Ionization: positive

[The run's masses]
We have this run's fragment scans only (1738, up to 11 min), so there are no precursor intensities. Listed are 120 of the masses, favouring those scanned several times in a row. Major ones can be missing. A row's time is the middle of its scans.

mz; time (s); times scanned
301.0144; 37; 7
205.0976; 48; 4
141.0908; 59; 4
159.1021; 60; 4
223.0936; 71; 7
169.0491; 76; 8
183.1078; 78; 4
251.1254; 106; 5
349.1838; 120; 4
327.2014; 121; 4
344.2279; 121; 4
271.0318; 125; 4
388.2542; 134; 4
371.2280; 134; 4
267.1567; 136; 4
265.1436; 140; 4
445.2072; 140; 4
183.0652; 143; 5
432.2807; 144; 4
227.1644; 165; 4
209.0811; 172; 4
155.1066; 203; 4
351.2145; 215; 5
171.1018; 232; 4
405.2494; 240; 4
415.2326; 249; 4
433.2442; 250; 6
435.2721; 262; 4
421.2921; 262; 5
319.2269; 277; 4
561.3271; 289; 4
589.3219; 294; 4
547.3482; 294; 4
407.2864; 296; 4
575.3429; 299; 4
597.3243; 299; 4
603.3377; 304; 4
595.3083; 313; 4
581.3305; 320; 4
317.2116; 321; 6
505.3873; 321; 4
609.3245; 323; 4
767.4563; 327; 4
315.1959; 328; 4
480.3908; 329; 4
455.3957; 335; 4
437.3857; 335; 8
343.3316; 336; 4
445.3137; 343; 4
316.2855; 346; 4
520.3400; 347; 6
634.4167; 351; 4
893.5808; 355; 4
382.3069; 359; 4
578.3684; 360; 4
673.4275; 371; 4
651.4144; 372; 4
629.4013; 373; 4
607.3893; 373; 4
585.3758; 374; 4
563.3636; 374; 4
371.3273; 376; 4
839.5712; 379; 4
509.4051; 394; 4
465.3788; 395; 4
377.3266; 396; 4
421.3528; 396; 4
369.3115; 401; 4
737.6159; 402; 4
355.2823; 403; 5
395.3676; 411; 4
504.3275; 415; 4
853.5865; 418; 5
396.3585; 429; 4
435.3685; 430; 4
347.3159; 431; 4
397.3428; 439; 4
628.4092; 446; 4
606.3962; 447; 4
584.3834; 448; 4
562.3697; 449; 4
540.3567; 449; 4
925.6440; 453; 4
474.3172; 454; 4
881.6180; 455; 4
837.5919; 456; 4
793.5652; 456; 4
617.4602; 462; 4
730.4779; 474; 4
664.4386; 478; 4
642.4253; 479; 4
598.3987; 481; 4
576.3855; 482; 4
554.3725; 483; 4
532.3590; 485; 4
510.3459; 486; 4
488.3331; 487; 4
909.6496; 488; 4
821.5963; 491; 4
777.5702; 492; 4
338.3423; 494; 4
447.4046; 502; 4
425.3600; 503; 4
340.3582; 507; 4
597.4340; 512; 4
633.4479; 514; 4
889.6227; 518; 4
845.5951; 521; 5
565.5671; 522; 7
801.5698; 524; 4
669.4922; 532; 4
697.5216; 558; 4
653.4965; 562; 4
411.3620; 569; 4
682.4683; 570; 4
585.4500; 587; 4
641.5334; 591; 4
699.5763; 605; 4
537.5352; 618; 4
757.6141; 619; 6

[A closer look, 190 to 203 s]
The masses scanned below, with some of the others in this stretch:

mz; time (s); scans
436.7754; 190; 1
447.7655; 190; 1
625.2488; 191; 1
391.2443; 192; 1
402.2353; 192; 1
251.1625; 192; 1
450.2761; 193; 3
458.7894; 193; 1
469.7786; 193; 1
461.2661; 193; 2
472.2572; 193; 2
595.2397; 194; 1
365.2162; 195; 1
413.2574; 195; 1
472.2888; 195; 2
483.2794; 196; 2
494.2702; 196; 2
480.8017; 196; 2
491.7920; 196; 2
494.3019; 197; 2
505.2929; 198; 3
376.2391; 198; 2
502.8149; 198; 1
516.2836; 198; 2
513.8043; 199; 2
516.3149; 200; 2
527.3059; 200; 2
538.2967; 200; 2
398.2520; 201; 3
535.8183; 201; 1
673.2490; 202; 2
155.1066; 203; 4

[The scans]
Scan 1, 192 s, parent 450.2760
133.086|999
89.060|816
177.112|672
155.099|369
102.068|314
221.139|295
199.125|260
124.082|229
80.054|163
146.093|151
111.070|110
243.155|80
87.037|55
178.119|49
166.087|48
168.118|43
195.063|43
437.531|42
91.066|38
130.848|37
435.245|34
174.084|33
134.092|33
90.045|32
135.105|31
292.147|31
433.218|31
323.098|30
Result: Low-mass fragments fit 133.086 C6H13O3+, 89.060 C4H9O2+. No formula scored well. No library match.

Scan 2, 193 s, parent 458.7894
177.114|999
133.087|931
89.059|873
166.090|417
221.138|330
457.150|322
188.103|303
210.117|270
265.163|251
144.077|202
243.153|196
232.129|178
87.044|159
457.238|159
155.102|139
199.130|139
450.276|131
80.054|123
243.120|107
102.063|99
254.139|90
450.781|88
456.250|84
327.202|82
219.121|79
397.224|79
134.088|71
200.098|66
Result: Low-mass fragments fit 89.059 C4H9O2+, 87.044 C4H7O2+. No formula scored well. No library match.

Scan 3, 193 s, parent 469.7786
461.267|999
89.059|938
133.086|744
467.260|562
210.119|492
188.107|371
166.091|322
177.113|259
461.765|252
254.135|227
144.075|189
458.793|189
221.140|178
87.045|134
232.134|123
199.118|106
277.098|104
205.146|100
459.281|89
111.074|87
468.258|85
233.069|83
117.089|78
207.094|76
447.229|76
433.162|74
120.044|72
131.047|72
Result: Low-mass fragments fit 133.086 C6H13O3+, 89.059 C4H9O2+. No formula scored well. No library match.

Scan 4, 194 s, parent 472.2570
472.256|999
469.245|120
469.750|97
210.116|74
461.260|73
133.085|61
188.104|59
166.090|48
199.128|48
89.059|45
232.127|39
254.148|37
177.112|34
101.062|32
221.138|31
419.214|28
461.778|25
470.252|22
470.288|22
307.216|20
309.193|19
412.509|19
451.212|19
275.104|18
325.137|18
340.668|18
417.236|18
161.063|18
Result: Low-mass fragments fit 89.059 C4H9O2+. No formula scored well. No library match.

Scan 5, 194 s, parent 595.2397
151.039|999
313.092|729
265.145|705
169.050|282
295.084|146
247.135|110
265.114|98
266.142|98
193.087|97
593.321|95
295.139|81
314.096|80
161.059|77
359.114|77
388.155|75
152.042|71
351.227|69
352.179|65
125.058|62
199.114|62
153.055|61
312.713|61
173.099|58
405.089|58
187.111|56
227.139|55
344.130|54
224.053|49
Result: Ion C29H39O13+, likely [M+H]+ of C29H38O13; structure open. A better scan would help confirm this.
Chance of each structure for C29H38O13 [M+H]+: COc1cc(C(=O)OCC2OC(OC3CC4(C)COC(C)(C3)C4(O)C=CC(C)=CC(=O)O)C(O)C(O)C2O)ccc1O, p=0.29; none of these, p=0.71
Assigned peaks: 151.039 C8H7O3+; 153.055 C8H9O3+; 161.059 C10H9O2+; 169.050 C8H9O4+; 187.111 C13H15O+; 295.139 C12H23O8+; 313.092 C14H17O8+

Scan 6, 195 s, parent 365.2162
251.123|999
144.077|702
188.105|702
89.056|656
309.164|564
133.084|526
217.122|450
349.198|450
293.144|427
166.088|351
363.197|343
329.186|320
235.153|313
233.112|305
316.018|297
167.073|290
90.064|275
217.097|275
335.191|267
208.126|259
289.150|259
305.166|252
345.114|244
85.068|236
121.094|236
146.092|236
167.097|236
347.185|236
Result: Tentative composition C17H33O8+. A better scan would help confirm this. Some main peaks are unassigned, so the spectrum may be mixed.

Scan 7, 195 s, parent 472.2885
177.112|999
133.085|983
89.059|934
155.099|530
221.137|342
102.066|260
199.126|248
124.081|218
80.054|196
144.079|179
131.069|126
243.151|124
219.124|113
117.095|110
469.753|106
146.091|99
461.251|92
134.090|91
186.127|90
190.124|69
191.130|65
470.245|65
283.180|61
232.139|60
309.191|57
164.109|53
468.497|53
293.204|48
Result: Tentative composition C24H42NO8+. A better scan would help confirm this.
Assigned peaks: 89.059 C4H9O2+; 133.085 C6H13O3+; 186.127 C13H16N+; 221.137 C10H21O5+; 309.191 C14H29O7+

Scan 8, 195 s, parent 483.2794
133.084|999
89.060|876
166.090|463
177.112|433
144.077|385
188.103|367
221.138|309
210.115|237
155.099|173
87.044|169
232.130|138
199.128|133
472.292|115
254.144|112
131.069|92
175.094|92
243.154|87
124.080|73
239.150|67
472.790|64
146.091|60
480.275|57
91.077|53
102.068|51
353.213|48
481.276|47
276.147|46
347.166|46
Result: Low-mass fragments fit 89.060 C4H9O2+, 87.044 C4H7O2+. No formula scored well. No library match.

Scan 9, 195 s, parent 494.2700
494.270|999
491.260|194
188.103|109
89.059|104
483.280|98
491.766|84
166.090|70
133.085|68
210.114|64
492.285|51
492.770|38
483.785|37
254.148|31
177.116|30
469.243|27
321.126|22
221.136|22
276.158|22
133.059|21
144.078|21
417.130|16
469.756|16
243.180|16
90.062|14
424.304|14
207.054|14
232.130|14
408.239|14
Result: Tentative composition C24H41NNaO8+. This ion alone may not settle the call.

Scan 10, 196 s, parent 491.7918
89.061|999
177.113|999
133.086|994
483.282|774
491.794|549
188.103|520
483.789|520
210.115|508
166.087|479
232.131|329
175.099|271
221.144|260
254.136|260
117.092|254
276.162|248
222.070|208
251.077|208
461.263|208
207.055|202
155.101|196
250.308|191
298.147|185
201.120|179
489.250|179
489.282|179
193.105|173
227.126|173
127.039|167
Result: Low-mass fragments fit 166.087 C9H12NO2+, 133.086 C6H13O3+, 127.039 C6H7O3+. No formula scored well. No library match.

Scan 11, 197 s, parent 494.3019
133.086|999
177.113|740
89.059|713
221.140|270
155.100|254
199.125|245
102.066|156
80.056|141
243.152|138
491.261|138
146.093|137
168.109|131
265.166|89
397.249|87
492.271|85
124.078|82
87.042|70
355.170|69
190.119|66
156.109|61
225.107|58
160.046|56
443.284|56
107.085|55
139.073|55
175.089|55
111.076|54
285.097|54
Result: Low-mass fragments fit 133.086 C6H13O3+, 107.085 C8H11+, 102.066 C3H8N3O+, 89.059 C4H9O2+. No formula scored well. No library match.

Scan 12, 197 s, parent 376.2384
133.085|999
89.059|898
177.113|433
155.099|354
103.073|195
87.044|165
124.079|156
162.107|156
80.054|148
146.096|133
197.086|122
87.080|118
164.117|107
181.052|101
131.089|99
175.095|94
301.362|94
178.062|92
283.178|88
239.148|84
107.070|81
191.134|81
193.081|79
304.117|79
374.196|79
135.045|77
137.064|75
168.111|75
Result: Low-mass fragments fit 146.096 C10H12N+, 107.070 C4H11O3+, 89.059 C4H9O2+, 87.044 C4H7O2+. No formula scored well. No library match.

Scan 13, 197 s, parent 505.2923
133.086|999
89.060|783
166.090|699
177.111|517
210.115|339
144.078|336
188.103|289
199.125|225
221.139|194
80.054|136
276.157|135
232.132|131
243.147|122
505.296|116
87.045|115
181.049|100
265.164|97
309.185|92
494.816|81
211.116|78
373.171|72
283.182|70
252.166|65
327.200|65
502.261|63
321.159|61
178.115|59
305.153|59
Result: Low-mass fragments fit 133.086 C6H13O3+, 89.060 C4H9O2+. No formula scored well. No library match.

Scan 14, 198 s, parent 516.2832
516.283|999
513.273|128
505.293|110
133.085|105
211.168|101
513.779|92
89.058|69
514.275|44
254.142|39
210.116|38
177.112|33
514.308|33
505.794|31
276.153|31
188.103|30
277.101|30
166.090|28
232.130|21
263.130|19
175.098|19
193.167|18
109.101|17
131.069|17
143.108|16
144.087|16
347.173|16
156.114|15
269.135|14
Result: Tentative composition C22H46NO10S+. A better scan would help confirm this.

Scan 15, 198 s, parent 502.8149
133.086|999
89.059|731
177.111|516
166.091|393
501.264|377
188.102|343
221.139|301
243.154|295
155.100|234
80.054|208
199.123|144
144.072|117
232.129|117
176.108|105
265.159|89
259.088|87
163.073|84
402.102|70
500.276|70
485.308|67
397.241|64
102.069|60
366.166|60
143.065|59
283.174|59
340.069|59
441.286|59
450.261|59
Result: Low-mass fragments fit 133.086 C6H13O3+, 89.059 C4H9O2+. No formula scored well. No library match.

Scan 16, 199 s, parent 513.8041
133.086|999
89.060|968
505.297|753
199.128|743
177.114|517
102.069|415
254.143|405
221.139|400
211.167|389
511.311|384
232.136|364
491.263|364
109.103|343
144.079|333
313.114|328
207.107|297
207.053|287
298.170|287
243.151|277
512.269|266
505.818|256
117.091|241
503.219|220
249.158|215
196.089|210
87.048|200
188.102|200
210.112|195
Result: Low-mass fragments fit 133.086 C6H13O3+, 117.091 C6H13O2+, 89.060 C4H9O2+. No formula scored well. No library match.

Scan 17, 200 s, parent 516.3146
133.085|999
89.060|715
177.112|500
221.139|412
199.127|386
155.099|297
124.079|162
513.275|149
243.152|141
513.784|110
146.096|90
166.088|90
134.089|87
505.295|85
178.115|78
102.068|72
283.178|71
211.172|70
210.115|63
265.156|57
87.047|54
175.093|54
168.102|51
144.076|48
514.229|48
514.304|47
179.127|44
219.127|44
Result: Tentative composition C26H46NO9+. A better scan would help confirm this.
Assigned peaks: 89.060 C4H9O2+; 133.085 C6H13O3+; 146.096 C10H12N+; 168.102 C9H14NO2+; 179.127 C8H19O4+

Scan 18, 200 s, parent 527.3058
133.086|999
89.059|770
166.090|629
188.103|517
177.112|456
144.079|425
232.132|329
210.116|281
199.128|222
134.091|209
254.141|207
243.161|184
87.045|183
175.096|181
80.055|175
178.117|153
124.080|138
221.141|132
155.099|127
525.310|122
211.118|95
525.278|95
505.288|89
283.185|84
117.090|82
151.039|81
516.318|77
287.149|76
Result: Tentative composition C24H47O12+. A better scan would help confirm this.

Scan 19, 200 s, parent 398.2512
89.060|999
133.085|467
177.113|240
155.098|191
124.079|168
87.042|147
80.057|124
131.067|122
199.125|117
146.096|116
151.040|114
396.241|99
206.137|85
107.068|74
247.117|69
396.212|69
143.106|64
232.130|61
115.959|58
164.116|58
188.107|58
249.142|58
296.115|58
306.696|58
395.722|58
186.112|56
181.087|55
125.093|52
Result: Low-mass fragments fit 146.096 C10H12N+, 89.060 C4H9O2+. No formula scored well. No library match.

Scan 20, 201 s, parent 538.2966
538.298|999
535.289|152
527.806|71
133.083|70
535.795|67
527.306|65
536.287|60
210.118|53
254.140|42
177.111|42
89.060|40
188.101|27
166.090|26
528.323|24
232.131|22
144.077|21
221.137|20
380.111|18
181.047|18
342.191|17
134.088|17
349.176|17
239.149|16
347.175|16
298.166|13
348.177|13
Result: Tentative composition C26H45NNaO9+. This ion alone may not settle the call.

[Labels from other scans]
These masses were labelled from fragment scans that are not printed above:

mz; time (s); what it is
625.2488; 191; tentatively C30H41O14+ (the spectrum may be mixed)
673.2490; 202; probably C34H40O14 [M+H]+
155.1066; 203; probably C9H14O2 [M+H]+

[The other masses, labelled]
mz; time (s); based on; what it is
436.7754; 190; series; probably an ethoxylated polymer, one of a series with steps of C2H4O
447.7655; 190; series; probably an ethoxylated polymer, one of a series with steps of C2H4O
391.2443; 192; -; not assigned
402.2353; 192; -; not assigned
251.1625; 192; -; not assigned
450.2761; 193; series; probably an ethoxylated polymer, one of a series with steps of C2H4O
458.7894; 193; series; probably an ethoxylated polymer, one of a series with steps of C2H4O
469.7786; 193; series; probably an ethoxylated polymer, one of a series with steps of C2H4O
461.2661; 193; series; probably an ethoxylated polymer, one of a series with steps of C2H4O
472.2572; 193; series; probably an ethoxylated polymer, one of a series with steps of C2H4O
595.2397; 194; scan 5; probably C29H38O13 [M+H]+
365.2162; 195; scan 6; tentatively C17H33O8+ (the spectrum may be mixed)
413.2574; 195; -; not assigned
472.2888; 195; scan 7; tentatively C24H42NO8+, in a PEG-type series, so probably a contaminant
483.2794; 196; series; probably an ethoxylated polymer, one of a series with steps of C2H4O
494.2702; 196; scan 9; tentatively C24H41NNaO8+, in a PEG-type series, so probably a contaminant
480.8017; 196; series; probably an ethoxylated polymer, one of a series with steps of C2H4O
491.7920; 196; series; probably an ethoxylated polymer, one of a series with steps of C2H4O
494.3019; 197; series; probably an ethoxylated polymer, one of a series with steps of C2H4O
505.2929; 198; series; probably an ethoxylated polymer, one of a series with steps of C2H4O
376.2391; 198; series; probably an ethoxylated polymer, one of a series with steps of C2H4O
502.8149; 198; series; probably an ethoxylated polymer, one of a series with steps of C2H4O
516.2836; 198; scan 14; tentatively C22H46NO10S+, in a PEG-type series, so probably a contaminant
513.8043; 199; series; probably an ethoxylated polymer, one of a series with steps of C2H4O
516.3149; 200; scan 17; tentatively C26H46NO9+, in a PEG-type series, so probably a contaminant
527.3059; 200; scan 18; tentatively C24H47O12+, in a PEG-type series, so probably a contaminant
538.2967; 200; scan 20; tentatively C26H45NNaO9+, in a PEG-type series, so probably a contaminant
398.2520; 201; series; probably an ethoxylated polymer, one of a series with steps of C2H4O
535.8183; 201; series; probably an ethoxylated polymer, one of a series with steps of C2H4O